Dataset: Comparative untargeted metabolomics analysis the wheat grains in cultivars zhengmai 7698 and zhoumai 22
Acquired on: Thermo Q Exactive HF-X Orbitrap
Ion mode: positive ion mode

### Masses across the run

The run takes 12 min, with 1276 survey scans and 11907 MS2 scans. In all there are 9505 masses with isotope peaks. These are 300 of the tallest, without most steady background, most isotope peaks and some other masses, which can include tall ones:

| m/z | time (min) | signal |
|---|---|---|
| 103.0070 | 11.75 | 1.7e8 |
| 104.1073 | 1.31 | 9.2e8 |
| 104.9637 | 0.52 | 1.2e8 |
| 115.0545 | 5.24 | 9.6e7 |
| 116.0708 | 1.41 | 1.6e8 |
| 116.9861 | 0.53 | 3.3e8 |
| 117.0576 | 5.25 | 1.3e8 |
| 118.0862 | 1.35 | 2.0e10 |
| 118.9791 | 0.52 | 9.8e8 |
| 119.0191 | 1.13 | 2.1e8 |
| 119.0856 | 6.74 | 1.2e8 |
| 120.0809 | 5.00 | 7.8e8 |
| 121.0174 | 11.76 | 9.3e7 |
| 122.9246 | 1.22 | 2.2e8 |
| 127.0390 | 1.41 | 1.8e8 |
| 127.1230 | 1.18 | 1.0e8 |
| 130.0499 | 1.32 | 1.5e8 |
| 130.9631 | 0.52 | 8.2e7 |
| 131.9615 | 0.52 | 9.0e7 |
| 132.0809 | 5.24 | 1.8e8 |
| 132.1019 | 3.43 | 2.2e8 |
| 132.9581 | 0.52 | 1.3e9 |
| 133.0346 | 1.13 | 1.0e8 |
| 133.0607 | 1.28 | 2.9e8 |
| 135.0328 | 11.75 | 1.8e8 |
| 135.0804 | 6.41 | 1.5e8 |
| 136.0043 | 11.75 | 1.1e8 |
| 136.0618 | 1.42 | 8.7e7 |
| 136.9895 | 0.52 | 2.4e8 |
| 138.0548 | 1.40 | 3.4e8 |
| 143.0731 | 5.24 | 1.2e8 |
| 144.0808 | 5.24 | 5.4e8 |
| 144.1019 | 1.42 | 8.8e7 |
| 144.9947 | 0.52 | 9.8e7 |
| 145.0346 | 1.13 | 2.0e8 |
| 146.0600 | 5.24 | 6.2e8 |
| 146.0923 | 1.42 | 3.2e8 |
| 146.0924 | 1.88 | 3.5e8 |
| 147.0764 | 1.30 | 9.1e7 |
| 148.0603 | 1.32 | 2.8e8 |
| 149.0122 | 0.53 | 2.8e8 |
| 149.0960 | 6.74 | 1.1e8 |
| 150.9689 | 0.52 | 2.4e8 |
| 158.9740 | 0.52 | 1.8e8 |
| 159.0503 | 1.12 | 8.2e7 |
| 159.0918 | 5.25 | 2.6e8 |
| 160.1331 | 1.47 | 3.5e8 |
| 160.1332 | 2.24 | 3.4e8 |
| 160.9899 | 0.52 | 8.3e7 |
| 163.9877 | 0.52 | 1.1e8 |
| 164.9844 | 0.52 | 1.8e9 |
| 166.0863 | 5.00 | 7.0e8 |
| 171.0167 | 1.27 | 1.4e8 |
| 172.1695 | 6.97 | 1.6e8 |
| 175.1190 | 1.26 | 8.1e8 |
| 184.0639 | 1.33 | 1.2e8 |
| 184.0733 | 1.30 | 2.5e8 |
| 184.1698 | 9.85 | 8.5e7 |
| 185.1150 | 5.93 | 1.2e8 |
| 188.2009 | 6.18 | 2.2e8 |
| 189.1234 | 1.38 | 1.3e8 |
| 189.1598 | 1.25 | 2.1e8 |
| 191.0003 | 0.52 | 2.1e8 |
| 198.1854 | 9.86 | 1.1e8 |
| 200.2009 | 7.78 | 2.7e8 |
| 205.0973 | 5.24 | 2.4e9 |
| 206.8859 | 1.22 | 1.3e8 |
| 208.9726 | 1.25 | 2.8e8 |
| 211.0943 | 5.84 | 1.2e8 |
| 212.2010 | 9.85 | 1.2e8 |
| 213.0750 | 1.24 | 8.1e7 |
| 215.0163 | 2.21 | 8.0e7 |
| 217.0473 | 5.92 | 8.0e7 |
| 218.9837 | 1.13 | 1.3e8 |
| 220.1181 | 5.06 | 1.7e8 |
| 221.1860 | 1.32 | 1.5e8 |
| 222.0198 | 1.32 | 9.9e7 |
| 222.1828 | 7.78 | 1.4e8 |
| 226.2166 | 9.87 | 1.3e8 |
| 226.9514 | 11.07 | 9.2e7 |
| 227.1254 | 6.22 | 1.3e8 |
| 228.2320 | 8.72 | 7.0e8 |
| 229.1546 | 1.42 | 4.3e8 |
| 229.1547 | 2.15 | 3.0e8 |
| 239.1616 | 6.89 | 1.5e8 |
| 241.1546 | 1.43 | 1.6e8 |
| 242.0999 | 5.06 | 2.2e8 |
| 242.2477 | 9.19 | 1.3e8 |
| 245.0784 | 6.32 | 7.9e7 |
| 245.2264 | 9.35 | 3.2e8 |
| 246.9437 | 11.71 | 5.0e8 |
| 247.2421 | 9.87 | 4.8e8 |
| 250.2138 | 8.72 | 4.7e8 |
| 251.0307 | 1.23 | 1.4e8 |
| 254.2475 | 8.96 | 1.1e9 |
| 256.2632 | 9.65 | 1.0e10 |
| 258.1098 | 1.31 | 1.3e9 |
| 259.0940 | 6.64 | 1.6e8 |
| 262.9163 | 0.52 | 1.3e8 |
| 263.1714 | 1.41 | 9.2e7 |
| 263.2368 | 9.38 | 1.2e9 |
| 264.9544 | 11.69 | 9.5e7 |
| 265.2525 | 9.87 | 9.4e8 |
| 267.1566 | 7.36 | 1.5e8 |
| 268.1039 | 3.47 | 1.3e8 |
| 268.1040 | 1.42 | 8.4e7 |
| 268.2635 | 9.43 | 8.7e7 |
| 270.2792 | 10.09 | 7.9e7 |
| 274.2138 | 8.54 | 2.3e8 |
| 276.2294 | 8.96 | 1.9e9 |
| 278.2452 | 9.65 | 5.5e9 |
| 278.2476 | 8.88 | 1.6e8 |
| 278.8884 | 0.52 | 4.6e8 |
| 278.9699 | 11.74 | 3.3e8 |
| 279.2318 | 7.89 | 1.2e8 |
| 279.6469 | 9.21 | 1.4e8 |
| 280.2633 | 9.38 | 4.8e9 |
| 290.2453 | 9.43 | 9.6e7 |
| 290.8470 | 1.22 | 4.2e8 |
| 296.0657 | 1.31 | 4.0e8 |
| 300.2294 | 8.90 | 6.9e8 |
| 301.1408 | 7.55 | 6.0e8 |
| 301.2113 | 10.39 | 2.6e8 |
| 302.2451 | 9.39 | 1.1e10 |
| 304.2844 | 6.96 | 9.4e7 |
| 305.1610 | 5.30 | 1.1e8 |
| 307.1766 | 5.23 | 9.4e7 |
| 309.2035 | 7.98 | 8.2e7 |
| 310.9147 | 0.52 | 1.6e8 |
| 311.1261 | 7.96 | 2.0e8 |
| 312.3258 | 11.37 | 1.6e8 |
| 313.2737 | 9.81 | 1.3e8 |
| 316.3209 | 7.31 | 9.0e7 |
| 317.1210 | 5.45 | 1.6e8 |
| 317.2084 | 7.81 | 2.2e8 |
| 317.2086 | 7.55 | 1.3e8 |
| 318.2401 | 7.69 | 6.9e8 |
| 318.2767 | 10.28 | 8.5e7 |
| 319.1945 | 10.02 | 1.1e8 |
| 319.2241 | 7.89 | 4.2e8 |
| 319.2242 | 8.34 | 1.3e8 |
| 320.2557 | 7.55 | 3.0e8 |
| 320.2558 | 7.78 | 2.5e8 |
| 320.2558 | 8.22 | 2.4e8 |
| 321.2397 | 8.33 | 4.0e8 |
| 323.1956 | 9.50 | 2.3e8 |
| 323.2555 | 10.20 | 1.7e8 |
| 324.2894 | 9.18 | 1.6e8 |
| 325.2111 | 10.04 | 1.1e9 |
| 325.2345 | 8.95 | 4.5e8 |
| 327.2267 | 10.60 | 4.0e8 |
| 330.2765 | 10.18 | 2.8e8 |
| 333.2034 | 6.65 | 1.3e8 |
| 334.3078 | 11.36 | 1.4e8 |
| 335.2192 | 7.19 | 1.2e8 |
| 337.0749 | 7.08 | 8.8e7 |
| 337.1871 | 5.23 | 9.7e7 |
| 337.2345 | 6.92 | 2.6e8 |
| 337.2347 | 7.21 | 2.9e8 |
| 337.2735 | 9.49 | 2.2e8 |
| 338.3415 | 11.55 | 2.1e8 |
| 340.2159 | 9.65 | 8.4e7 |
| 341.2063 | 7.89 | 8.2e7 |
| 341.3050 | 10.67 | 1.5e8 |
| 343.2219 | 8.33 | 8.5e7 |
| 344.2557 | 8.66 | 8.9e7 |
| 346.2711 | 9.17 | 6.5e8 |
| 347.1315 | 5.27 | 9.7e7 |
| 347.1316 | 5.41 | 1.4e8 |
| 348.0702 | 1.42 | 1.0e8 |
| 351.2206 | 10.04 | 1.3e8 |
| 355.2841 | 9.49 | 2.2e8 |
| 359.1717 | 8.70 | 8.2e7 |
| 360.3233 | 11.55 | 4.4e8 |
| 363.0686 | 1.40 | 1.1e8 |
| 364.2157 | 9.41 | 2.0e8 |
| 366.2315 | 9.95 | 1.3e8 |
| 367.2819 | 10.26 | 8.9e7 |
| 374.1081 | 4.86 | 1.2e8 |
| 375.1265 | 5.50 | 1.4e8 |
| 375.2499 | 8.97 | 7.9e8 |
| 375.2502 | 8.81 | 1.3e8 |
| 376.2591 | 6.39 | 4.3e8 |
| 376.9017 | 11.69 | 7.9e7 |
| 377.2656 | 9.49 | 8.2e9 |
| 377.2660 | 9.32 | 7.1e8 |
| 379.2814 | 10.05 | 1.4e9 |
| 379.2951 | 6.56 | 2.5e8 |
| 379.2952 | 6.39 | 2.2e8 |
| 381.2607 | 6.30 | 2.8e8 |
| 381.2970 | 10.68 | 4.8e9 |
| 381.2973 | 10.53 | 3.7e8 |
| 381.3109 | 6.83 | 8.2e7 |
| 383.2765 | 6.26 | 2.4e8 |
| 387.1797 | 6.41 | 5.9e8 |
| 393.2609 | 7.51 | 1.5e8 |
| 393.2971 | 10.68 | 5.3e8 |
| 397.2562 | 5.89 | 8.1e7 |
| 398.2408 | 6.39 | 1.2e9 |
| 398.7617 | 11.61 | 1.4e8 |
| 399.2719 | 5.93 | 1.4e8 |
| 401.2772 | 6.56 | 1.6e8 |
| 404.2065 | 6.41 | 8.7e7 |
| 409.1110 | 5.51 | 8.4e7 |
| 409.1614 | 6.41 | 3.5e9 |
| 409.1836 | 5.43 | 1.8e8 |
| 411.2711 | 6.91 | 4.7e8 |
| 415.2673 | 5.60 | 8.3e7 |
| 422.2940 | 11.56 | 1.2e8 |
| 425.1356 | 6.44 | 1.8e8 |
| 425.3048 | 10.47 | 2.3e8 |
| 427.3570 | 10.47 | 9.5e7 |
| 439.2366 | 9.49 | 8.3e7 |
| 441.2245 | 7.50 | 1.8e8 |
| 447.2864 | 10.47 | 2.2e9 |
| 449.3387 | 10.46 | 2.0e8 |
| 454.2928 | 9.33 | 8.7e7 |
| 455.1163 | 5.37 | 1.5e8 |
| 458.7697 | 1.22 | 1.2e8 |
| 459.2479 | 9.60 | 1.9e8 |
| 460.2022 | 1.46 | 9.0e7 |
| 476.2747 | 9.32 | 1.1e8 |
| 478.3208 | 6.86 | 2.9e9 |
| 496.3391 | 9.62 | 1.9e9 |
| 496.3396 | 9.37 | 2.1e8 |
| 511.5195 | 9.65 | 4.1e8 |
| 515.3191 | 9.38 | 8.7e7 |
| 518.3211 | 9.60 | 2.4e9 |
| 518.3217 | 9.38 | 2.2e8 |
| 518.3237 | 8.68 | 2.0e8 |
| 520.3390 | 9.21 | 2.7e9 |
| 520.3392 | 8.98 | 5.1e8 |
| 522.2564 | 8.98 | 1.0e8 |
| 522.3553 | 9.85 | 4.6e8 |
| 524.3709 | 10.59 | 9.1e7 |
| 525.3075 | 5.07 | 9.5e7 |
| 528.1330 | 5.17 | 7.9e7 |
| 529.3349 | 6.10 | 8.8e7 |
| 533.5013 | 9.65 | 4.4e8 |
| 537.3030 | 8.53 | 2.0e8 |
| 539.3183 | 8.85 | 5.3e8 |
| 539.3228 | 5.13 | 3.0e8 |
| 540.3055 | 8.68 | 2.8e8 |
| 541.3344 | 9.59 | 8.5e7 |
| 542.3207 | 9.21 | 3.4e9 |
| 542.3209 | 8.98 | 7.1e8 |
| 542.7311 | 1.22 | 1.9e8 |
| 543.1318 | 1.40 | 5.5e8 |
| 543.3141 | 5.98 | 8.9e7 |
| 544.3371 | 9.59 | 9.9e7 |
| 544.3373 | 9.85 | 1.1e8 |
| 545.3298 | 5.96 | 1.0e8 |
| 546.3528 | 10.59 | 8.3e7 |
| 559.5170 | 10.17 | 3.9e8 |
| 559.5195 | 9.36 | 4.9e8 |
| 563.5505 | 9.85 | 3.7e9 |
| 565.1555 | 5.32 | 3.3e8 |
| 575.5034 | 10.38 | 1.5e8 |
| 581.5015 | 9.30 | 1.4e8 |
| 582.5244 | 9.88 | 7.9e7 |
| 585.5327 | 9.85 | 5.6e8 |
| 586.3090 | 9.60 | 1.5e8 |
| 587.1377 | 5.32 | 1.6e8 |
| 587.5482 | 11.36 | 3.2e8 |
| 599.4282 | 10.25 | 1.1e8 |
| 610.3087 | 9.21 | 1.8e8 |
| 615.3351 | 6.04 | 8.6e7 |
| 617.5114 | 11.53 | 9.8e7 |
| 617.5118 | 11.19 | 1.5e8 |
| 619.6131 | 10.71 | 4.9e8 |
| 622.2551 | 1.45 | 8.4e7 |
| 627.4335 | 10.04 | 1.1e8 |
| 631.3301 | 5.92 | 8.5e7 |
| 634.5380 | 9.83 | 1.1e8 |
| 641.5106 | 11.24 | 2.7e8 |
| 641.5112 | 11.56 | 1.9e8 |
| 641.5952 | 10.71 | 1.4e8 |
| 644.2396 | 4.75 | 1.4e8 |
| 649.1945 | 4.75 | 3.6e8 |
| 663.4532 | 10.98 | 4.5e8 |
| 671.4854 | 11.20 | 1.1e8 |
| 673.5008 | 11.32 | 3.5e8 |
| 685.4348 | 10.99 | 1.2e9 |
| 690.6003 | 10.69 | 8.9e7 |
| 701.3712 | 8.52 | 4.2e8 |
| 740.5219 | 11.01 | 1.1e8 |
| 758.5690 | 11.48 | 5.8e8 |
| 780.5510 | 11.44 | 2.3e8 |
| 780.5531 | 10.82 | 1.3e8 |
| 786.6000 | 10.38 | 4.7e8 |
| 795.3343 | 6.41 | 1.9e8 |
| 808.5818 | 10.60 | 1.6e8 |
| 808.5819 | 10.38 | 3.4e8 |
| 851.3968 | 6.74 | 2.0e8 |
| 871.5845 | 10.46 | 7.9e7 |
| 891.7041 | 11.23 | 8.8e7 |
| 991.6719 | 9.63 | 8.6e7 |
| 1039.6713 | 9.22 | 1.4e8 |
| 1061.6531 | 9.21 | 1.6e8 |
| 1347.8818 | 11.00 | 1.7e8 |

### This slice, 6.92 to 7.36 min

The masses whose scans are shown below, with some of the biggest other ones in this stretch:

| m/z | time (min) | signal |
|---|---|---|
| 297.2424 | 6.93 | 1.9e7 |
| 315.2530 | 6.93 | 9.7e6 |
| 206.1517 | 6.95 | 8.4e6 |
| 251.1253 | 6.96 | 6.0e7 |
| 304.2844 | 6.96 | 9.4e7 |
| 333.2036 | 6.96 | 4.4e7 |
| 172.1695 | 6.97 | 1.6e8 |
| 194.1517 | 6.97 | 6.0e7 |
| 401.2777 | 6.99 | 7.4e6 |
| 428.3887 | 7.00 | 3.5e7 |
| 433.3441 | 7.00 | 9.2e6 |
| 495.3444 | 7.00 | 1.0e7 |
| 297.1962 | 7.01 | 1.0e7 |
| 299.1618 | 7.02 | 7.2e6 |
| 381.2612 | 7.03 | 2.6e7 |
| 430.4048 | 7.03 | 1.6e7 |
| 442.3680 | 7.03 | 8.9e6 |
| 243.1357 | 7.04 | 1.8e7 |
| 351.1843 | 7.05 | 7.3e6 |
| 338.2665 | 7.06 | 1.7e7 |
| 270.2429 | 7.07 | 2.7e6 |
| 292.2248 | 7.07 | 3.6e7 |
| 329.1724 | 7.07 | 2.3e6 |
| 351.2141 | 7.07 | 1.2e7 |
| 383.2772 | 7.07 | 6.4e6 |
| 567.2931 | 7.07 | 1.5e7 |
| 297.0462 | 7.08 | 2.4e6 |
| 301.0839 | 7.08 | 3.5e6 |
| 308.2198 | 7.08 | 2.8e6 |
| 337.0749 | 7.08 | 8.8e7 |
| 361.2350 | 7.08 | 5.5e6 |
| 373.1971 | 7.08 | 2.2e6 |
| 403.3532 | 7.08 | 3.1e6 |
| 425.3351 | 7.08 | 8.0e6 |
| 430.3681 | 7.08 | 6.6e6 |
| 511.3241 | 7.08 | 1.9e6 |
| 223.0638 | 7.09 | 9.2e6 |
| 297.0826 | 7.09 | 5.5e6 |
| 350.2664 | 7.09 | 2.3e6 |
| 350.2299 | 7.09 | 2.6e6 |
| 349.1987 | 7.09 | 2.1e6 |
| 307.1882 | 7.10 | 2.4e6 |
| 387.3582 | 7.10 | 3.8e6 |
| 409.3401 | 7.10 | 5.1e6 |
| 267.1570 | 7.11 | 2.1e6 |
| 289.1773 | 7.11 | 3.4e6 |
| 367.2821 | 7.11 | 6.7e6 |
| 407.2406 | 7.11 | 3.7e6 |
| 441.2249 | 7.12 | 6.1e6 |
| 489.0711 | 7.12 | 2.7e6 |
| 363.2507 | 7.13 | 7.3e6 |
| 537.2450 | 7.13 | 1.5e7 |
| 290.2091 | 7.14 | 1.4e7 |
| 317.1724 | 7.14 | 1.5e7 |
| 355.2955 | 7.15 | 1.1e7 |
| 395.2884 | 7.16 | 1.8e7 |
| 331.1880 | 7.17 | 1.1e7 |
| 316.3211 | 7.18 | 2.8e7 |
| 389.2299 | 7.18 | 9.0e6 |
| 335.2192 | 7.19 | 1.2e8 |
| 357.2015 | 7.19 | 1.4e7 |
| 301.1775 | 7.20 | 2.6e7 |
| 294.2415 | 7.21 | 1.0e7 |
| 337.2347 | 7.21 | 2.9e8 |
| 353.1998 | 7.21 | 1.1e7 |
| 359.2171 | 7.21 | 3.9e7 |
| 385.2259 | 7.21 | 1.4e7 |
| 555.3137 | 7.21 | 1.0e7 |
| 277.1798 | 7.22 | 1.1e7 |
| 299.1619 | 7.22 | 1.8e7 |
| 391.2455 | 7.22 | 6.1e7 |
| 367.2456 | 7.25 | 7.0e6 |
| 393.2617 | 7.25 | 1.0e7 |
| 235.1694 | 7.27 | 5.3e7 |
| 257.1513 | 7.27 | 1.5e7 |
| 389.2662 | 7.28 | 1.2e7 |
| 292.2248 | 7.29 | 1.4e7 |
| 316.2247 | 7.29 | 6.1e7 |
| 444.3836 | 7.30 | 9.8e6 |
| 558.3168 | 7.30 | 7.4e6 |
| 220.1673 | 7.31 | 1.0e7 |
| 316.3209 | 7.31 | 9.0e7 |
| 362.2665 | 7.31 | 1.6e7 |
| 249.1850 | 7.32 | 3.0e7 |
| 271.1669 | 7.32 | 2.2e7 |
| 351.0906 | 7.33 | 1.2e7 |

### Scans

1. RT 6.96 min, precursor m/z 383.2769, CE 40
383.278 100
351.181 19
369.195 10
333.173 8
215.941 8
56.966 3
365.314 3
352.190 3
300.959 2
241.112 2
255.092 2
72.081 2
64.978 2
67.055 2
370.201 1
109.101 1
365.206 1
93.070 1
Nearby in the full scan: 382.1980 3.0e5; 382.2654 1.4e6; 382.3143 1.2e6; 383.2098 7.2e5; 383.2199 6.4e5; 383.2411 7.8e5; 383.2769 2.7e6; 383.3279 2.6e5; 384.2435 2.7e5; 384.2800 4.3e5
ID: Low-mass fragments fit 109.101 C8H13+, 93.070 C7H9+, 72.081 C4H10N+, 67.055 C5H7+.

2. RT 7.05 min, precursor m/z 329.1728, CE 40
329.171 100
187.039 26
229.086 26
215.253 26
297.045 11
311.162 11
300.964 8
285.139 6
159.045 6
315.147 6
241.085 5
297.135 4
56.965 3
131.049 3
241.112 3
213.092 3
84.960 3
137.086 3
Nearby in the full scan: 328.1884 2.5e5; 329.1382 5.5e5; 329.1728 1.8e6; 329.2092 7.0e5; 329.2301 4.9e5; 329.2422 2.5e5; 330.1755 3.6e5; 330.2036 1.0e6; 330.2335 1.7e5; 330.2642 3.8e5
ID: Precursor loses H2O to 311.162. The spectrum may be mixed.

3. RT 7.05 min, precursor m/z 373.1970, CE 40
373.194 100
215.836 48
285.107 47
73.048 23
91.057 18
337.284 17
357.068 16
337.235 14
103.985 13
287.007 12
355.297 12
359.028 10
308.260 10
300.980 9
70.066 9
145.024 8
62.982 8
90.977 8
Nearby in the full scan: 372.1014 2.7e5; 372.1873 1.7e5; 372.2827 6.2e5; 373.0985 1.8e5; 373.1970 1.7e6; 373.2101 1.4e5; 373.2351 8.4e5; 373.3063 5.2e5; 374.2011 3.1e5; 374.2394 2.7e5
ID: Low-mass fragments fit 70.066 C4H8N+. Possible markers: 70.066 (proline immonium).

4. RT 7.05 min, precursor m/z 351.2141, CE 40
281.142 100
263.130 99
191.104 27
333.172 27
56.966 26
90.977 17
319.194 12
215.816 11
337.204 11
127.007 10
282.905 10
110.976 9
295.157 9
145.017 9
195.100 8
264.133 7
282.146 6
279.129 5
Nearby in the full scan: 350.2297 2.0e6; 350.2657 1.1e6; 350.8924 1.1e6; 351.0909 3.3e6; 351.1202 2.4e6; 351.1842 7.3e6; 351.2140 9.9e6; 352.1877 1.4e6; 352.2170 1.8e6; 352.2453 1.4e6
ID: Ion formula probably C18H32NaO5+. Another ion of the same compound would help confirm this. The spectrum may be mixed.

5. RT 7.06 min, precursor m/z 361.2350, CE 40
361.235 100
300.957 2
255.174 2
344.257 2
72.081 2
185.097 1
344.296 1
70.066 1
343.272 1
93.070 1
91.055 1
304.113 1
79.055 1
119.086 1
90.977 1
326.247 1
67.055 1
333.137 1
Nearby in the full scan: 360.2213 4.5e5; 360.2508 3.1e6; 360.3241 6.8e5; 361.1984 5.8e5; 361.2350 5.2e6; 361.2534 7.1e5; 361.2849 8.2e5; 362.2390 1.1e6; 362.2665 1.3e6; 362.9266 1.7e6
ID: Low-mass fragments fit 119.086 C9H11+, 93.070 C7H9+, 91.055 C7H7+, 79.055 C6H7+, 72.081 C4H10N+, 70.066 C4H8N+, 67.055 C5H7+. Possible markers: 91.055 (benzyl or tropylium), 70.066 (proline immonium).

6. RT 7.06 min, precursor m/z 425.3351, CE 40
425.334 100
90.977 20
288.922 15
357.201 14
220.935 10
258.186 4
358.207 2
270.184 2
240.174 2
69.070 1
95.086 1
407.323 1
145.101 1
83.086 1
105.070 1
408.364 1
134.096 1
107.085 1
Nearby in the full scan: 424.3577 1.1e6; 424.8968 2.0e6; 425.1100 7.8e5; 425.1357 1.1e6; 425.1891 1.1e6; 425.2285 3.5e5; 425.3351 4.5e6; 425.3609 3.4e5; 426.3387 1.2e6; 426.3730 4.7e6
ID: Low-mass fragments fit 95.086 C7H11+, 83.086 C6H11+, 69.070 C5H9+. The spectrum may be mixed.

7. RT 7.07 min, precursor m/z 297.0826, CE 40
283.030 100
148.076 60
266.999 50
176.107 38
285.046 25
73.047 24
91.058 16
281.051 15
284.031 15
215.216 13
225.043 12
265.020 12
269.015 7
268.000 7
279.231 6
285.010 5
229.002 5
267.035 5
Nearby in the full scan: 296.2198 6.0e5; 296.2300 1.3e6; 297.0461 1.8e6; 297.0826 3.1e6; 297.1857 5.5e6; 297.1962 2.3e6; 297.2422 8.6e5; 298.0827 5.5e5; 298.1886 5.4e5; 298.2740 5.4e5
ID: Reads as metal adduct ion. A better scan would help confirm this. Estimated probability 0.78. The spectrum may be mixed.

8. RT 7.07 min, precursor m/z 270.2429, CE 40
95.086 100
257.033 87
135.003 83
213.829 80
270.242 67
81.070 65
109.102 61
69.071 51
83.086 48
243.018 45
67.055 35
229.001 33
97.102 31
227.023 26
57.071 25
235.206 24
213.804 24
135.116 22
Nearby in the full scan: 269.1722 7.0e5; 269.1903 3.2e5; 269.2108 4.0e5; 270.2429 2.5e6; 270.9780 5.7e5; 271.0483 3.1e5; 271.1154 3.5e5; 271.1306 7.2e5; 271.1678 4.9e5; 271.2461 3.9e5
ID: The ion is C16H32NO2+. Estimated probability 0.98.
Annotated peaks: 57.071 = C4H9+; 67.055 = C5H7+; 69.071 = C5H9+; 81.070 = C6H9+; 83.086 = C6H11+; 95.086 = C7H11+; 97.102 = C7H13+; 109.102 = C8H13+; 135.116 = C10H15+; 235.206 = C16H27O+; 270.242 = C16H32NO2+ (precursor)

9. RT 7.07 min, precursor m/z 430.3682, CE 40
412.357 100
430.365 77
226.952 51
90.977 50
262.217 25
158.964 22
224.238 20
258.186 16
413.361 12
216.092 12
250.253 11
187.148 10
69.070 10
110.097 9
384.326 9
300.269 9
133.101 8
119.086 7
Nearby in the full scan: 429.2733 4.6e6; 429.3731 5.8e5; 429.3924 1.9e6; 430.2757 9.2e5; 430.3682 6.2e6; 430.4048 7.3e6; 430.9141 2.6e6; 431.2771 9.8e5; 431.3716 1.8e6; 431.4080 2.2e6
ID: Likely formula C28H47NO2 ([M+H]+, ion C28H48NO2+). Estimated probability 0.75. The spectrum may be mixed.
Annotated peaks: 69.070 = C5H9+; 110.097 = C7H12N+; 119.086 = C9H11+; 133.101 = C10H13+; 187.148 = C14H19+; 224.238 = C15H30N+; 250.253 = C17H32N+; 258.186 = C17H24NO+; 262.217 = C17H28NO+; 300.269 = C21H34N+; 384.326 = C26H42NO+; 412.357 = C28H46NO+; 430.365 = C28H48NO2+ (precursor)

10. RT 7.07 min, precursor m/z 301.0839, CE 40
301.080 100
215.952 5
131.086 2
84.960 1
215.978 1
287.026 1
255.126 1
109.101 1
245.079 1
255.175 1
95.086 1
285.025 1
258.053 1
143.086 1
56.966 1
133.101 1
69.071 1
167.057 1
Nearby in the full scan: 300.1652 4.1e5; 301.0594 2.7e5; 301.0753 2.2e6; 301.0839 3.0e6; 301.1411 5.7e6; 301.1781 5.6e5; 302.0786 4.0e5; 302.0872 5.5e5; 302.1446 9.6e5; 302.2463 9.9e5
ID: Low-mass fragments fit 143.086 C11H11+, 133.101 C10H13+, 131.086 C10H11+, 109.101 C8H13+, 95.086 C7H11+. The spectrum may be mixed.

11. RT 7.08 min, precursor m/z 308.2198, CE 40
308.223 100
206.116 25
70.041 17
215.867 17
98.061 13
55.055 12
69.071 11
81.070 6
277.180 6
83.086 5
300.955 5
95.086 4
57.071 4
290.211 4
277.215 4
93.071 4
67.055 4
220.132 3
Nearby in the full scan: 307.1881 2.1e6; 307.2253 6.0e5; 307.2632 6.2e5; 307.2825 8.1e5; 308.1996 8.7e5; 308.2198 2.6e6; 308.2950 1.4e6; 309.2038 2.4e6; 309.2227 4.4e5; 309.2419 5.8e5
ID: Ion formula probably C18H30NO3+. Estimated probability 0.78.
Annotated peaks: 55.055 = C4H7+; 57.071 = C4H9+; 67.055 = C5H7+; 69.071 = C5H9+; 81.070 = C6H9+; 83.086 = C6H11+; 93.071 = C7H9+; 95.086 = C7H11+; 98.061 = C5H8NO+; 277.180 = C17H25O3+; 290.211 = C18H28NO2+; 308.223 = C18H30NO3+ (precursor)

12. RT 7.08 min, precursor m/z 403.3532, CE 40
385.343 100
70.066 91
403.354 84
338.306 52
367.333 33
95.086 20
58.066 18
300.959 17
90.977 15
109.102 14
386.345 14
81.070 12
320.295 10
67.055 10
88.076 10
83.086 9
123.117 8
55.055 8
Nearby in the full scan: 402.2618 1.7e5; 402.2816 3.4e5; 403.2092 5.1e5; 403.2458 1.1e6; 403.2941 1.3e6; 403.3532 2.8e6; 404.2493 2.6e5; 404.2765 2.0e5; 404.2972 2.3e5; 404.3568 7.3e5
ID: Precursor loses H2O to 385.343, 2 H2O to 367.333. Formula candidates: C22H47N2O4+ 0.97. Top candidate: [M+H]+ of C22H46N2O4. Assuming C22H47N2O4+: assigned ions: 385.343 C22H45N2O3+, 367.333 C22H43N2O2+, 338.306 C21H40NO2+, 320.295 C21H38NO+, 123.117 C9H15+, 109.102 C8H13+, 95.086 C7H11+, 88.076 C4H10NO+, 83.086 C6H11+, 81.070 C6H9+, 70.066 C4H8N+, 67.055 C5H7+, 58.066 C3H8N+, 55.055 C4H7+. The spectrum may be mixed.

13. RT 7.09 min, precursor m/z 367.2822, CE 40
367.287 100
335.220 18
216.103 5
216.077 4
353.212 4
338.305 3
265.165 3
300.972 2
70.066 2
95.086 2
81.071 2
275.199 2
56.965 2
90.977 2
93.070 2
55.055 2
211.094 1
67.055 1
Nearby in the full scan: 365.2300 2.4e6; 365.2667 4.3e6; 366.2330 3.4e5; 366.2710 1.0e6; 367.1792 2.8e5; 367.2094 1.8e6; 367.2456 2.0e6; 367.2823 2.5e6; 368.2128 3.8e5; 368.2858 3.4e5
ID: Low-mass fragments fit 95.086 C7H11+, 93.070 C7H9+, 81.071 C6H9+, 70.066 C4H8N+, 67.055 C5H7+, 55.055 C4H7+. The spectrum may be mixed.

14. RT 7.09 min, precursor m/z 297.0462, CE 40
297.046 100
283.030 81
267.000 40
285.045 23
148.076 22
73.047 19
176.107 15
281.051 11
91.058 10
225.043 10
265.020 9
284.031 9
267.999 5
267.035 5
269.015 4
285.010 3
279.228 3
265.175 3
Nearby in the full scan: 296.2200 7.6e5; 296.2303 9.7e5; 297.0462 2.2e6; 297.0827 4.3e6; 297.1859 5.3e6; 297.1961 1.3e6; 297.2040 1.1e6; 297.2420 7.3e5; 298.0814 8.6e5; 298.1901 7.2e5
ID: Formula candidates: C13H14ClN2O2S+ 0.66. Top candidate: [M+H]+ of C13H13ClN2O2S. Assuming C13H14ClN2O2S+: fragment formulas: 283.030 C12H12ClN2O2S+, 269.015 C11H10ClN2O2S+, 267.035 C12H12ClN2OS+, 267.000 C11H8ClN2O2S+, 265.020 C12H10ClN2OS+, 225.043 C10H10ClN2O2+, 176.107 C11H14NO+, 148.076 C9H10NO+. The spectrum may be mixed.

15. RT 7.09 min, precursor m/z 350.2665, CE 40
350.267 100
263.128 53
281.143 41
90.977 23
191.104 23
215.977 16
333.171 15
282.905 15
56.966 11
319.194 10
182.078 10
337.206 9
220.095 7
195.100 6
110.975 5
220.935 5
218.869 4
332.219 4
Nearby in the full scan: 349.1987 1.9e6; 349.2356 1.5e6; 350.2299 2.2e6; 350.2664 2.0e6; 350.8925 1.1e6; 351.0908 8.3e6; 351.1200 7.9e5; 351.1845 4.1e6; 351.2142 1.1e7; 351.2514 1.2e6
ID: Ion formula probably C19H37NNaO3+. Another ion of the same compound would help confirm this. The spectrum may be mixed.

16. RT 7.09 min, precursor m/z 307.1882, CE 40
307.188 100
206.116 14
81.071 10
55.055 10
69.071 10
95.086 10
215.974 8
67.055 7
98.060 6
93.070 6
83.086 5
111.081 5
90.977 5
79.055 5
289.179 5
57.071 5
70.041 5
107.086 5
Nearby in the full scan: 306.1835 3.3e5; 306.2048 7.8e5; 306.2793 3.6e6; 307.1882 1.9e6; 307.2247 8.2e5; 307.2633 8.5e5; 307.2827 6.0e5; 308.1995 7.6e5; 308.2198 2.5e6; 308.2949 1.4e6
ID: Ion formula probably C16H28NaO4+. Estimated probability 0.77. The spectrum may be mixed.
Annotated peaks: 55.055 = C4H7+; 57.071 = C4H9+; 67.055 = C5H7+; 69.071 = C5H9+; 79.055 = C6H7+; 81.071 = C6H9+; 83.086 = C6H11+; 93.070 = C7H9+; 95.086 = C7H11+; 107.086 = C8H11+; 111.081 = C7H11O+; 289.179 = C16H26NaO3+; 307.188 = C16H28NaO4+ (precursor)

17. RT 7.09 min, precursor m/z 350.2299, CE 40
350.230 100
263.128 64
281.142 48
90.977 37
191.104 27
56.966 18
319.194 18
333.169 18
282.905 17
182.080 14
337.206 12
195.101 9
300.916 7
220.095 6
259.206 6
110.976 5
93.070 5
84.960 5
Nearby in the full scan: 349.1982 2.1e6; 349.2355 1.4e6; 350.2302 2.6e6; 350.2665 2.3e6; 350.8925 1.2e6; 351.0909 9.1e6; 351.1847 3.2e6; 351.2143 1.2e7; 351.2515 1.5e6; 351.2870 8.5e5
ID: Ion formula probably C18H33NNaO4+. Another ion of the same compound would help confirm this. The spectrum may be mixed.

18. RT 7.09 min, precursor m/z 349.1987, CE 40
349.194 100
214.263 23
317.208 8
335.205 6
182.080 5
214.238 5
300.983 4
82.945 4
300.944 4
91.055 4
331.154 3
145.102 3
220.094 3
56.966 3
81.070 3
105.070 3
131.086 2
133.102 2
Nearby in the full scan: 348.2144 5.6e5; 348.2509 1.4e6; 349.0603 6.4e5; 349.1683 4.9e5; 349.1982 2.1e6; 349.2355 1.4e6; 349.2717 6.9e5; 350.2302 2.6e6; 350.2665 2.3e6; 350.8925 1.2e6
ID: Low-mass fragments fit 145.102 C11H13+, 133.102 C10H13+, 131.086 C10H11+, 105.070 C8H9+, 91.055 C7H7+, 81.070 C6H9+. Possible markers: 91.055 (benzyl or tropylium). The spectrum may be mixed.

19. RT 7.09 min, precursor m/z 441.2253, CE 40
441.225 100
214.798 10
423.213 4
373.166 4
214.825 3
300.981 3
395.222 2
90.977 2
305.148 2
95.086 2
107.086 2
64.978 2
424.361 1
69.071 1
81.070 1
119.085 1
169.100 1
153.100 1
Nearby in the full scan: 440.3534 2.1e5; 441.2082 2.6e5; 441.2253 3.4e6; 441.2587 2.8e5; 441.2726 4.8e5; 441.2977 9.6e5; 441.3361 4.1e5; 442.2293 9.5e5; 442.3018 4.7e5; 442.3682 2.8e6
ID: Ion formula probably C24H34NaO6+.

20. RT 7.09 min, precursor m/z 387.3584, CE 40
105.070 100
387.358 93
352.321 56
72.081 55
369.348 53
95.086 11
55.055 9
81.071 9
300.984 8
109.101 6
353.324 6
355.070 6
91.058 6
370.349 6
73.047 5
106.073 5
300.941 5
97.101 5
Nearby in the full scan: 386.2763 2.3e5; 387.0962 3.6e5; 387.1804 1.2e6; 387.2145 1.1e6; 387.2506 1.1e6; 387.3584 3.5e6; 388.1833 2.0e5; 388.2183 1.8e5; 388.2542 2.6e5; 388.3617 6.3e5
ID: Likely formula C22H46N2O3 ([M+H]+, ion C22H47N2O3+). Estimated probability 0.91.
Annotated peaks: 55.055 = C4H7+; 72.081 = C4H10N+; 81.071 = C6H9+; 95.086 = C7H11+; 97.101 = C7H13+; 105.070 = C8H9+; 109.101 = C8H13+; 352.321 = C22H42NO2+; 369.348 = C22H45N2O2+; 387.358 = C22H47N2O3+ (precursor)

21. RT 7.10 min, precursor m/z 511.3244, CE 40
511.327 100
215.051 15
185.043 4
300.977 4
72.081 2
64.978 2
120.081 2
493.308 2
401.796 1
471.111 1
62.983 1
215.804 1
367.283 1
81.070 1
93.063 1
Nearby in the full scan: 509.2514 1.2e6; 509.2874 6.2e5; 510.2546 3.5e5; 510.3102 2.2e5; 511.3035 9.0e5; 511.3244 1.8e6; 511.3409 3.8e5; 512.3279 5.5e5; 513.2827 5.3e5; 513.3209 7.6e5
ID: Low-mass fragments fit 120.081 C8H10N+, 81.070 C6H9+, 72.081 C4H10N+.

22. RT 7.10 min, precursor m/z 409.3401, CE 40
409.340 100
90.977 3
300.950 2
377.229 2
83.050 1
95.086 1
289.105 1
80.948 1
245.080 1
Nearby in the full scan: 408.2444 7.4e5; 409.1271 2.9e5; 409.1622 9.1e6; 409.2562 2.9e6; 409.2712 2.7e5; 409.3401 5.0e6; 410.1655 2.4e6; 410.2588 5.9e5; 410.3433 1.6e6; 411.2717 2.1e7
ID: Comes out with scan 20, and together they fit one molecule, C22H46N2O3, as [M+H]+ there and [M+Na]+ here. That would make the ion C22H46N2NaO3+.

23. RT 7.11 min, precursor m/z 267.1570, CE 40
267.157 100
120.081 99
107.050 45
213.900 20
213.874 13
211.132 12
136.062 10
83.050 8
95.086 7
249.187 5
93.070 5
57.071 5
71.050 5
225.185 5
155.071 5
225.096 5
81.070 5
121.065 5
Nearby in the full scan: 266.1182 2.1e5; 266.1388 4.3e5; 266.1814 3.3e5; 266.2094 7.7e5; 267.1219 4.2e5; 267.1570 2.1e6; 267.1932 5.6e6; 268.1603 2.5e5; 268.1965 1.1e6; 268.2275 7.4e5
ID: Low-mass fragments fit 136.062 C5H6N5+, 120.081 C8H10N+, 95.086 C7H11+, 83.050 C5H7O+, 71.050 C4H7O+, 57.071 C4H9+. Possible markers: 120.081 (phenylalanine immonium). Formula candidates: C11H19N6O2+ 0.09. The spectrum may be mixed.

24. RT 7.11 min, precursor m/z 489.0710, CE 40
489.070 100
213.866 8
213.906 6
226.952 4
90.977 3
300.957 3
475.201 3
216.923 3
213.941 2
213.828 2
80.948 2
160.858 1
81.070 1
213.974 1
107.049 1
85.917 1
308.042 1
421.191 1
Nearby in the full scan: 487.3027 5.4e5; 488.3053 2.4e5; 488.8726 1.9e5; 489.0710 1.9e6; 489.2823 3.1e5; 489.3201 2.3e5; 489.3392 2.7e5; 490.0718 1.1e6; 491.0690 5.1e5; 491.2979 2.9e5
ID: Reads as inorganic or metal-containing ion. Estimated probability 0.65.

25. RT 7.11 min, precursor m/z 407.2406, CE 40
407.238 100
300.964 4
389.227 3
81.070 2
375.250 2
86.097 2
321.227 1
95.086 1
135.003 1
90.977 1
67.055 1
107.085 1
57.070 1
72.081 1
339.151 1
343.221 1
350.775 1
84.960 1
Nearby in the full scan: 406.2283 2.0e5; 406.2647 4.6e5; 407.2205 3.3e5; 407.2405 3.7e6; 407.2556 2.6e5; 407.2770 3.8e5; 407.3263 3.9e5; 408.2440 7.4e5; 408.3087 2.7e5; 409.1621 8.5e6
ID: Low-mass fragments fit 107.085 C8H11+, 95.086 C7H11+, 86.097 C5H12N+, 81.070 C6H9+, 72.081 C4H10N+, 67.055 C5H7+, 57.070 C4H9+. Possible markers: 86.097 (leucine or isoleucine immonium).

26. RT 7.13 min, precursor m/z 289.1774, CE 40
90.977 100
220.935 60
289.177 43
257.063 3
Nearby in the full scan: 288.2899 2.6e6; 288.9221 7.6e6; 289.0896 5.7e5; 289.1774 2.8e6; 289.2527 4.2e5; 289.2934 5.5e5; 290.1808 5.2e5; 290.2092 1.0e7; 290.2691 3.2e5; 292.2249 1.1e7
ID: Ion formula probably C16H26NaO3+. Another ion of the same compound would help confirm this. Some main peaks are unassigned, so the spectrum may be mixed. The spectrum may be mixed.

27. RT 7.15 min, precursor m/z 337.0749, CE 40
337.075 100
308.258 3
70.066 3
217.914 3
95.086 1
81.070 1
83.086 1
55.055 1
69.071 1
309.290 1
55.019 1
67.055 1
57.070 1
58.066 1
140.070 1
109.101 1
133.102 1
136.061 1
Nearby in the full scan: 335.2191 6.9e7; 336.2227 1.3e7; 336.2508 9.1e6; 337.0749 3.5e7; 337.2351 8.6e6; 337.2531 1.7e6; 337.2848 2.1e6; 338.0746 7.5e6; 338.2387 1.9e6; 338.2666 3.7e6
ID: Low-mass fragments fit 133.102 C10H13+, 109.101 C8H13+, 95.086 C7H11+, 83.086 C6H11+, 81.070 C6H9+, 70.066 C4H8N+, 69.071 C5H9+, 67.055 C5H7+, 58.066 C3H8N+, 57.070 C4H9+, 55.055 C4H7+, 55.019 C3H3O+. Possible markers: 70.066 (proline immonium).

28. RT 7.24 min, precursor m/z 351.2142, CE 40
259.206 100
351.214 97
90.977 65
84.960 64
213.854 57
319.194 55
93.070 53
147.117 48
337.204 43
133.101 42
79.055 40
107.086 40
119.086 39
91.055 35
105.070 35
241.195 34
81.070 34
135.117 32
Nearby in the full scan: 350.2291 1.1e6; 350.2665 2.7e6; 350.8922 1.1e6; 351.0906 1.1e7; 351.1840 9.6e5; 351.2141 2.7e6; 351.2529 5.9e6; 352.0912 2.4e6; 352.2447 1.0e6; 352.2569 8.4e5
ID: Ion formula probably C18H32NaO5+. The call may need more than this one scan. Estimated probability 0.61. The spectrum may be mixed.
Annotated peaks: 79.055 = C6H7+; 81.070 = C6H9+; 91.055 = C7H7+; 93.070 = C7H9+; 105.070 = C8H9+; 107.086 = C8H11+; 119.086 = C9H11+; 133.101 = C10H13+; 135.117 = C10H15+; 147.117 = C11H15+; 259.206 = C18H27O+; 351.214 = C18H32NaO5+ (precursor)

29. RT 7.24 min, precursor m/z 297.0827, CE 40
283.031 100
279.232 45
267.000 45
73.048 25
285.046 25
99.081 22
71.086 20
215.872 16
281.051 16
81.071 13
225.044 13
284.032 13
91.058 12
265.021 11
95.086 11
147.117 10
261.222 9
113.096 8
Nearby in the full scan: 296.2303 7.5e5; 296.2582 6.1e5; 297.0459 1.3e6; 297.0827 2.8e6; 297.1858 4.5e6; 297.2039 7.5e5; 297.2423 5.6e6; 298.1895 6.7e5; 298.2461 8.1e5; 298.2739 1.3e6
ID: Reads as metal adduct ion. A better scan would help confirm this. Estimated probability 0.78. The spectrum may be mixed.

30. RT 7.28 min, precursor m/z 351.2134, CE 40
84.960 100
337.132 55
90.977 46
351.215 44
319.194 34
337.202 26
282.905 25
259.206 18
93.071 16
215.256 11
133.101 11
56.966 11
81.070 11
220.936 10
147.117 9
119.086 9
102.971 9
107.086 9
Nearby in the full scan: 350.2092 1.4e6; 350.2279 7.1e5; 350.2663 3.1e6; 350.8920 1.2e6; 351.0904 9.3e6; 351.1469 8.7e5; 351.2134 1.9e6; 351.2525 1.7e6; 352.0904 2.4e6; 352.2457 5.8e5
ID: Ion formula probably C18H32NaO5+. The spectrum may be mixed.

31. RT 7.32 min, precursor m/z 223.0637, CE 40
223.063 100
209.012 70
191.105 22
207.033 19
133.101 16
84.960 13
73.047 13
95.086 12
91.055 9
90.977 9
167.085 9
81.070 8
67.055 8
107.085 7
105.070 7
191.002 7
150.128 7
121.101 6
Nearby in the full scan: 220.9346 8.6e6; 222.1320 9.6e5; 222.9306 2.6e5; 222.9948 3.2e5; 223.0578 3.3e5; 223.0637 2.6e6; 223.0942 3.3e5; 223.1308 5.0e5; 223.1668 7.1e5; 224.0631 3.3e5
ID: Low-mass fragments fit 107.085 C8H11+, 105.070 C8H9+, 95.086 C7H11+, 91.055 C7H7+, 81.070 C6H9+, 67.055 C5H7+. The spectrum may be mixed.

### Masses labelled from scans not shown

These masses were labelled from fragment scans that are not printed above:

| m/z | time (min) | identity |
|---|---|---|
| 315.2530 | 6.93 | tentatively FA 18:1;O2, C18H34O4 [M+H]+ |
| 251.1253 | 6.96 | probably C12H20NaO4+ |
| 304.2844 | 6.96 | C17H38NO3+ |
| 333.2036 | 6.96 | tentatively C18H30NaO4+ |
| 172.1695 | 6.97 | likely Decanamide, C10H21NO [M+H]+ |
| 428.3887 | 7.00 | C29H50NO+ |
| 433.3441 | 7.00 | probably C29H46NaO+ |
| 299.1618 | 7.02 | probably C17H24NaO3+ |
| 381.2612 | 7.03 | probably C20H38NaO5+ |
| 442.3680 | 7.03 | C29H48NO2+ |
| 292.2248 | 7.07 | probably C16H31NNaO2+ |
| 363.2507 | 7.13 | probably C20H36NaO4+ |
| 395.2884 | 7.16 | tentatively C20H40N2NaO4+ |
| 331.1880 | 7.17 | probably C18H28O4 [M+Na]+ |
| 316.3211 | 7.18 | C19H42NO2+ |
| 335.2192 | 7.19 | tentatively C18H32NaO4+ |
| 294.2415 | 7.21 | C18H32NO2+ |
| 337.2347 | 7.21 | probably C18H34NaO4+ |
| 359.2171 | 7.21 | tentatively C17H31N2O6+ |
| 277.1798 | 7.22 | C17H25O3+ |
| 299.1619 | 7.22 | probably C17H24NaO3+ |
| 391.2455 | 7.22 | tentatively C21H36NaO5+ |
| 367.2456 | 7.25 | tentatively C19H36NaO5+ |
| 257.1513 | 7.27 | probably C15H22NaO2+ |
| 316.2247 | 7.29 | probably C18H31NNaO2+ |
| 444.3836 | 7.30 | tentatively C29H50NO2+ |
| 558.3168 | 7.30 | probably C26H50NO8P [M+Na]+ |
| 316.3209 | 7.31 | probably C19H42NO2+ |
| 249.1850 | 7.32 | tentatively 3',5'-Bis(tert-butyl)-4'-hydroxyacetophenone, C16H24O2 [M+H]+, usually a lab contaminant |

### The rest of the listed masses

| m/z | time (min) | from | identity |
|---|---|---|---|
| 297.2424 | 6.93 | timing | probably [M+H-H2O]+ of the molecule that gives 315.2530 (tentatively FA 18:1;O2) |
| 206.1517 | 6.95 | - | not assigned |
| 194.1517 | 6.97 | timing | probably [M+Na]+ of the molecule that gives 172.1695 (likely Decanamide) |
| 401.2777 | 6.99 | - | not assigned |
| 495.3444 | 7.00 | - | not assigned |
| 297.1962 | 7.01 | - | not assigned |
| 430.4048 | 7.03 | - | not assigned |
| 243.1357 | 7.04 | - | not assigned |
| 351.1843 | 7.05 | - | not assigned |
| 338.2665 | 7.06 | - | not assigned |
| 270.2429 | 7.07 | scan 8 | C16H32NO2+ |
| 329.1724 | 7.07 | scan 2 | not assigned |
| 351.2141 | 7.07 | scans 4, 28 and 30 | tentatively C18H32NaO5+ (the spectrum may be mixed) |
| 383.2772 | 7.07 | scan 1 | not assigned |
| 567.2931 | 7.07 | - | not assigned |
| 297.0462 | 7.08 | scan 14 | not assigned |
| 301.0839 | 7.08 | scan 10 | not assigned |
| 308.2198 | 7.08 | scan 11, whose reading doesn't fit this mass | not assigned |
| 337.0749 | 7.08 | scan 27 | not assigned |
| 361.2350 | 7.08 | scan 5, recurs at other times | not assigned (perhaps background, or a peak's tail) |
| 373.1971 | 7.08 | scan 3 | not assigned |
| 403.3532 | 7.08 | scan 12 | not assigned |
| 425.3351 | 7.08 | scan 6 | not assigned |
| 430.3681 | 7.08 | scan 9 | probably C28H47NO2 [M+H]+ (the spectrum may be mixed) |
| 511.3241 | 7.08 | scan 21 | not assigned |
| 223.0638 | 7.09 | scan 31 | not assigned |
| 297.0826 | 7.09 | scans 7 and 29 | probably a metal adduct ion |
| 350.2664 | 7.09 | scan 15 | tentatively C19H37NNaO3+ (the spectrum may be mixed) |
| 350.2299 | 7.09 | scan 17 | tentatively C18H33NNaO4+ (the spectrum may be mixed) |
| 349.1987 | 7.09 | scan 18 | not assigned |
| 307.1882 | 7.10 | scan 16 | tentatively C16H28NaO4+ (the spectrum may be mixed) |
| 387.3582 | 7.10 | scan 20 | probably C22H46N2O3 [M+H]+ |
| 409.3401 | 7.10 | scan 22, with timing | probably [M+Na]+ of the molecule that gives 387.3582 (C22H46N2O3) |
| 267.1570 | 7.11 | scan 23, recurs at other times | not assigned (perhaps background, or a peak's tail) |
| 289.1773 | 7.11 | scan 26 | tentatively C16H26NaO3+ (the spectrum may be mixed) |
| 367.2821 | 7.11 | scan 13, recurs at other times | not assigned (perhaps background, or a peak's tail) |
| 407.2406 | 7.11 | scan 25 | not assigned |
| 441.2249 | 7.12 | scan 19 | tentatively C24H34NaO6+ |
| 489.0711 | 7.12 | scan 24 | probably an inorganic or metal-containing ion |
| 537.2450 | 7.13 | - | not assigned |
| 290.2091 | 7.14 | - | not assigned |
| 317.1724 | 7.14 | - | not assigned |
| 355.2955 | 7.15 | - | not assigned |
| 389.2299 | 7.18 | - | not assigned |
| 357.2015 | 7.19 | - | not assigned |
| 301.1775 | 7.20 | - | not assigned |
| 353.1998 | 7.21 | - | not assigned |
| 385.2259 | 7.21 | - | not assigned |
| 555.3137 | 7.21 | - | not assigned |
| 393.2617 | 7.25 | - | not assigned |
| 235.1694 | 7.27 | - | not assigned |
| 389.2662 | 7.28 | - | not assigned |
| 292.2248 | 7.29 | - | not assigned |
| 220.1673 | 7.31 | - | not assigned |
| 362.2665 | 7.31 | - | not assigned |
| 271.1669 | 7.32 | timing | probably [M+Na]+ of the molecule that gives 249.1850 (tentatively 3',5'-Bis(tert-butyl)-4'-hydroxyacetophenone), usually a lab contaminant |
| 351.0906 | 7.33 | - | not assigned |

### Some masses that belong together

- At 6.93 min, 2 masses probably come from one molecule, tentatively FA 18:1;O2 (C18H34O4): 315.2530 [M+H]+ and 297.2424 [M+H-H2O]+.
- At 6.97 min, 2 masses probably come from one molecule, likely Decanamide (C10H21NO): 172.1695 [M+H]+ and 194.1517 [M+Na]+.
- At 7.10 min, 2 masses probably come from one molecule, C22H46N2O3: 387.3582 [M+H]+ and 409.3401 [M+Na]+.
- At 7.32 min, 2 masses probably come from one molecule, tentatively 3',5'-Bis(tert-butyl)-4'-hydroxyacetophenone (C16H24O2), usually a lab contaminant: 249.1850 [M+H]+ and 271.1669 [M+Na]+.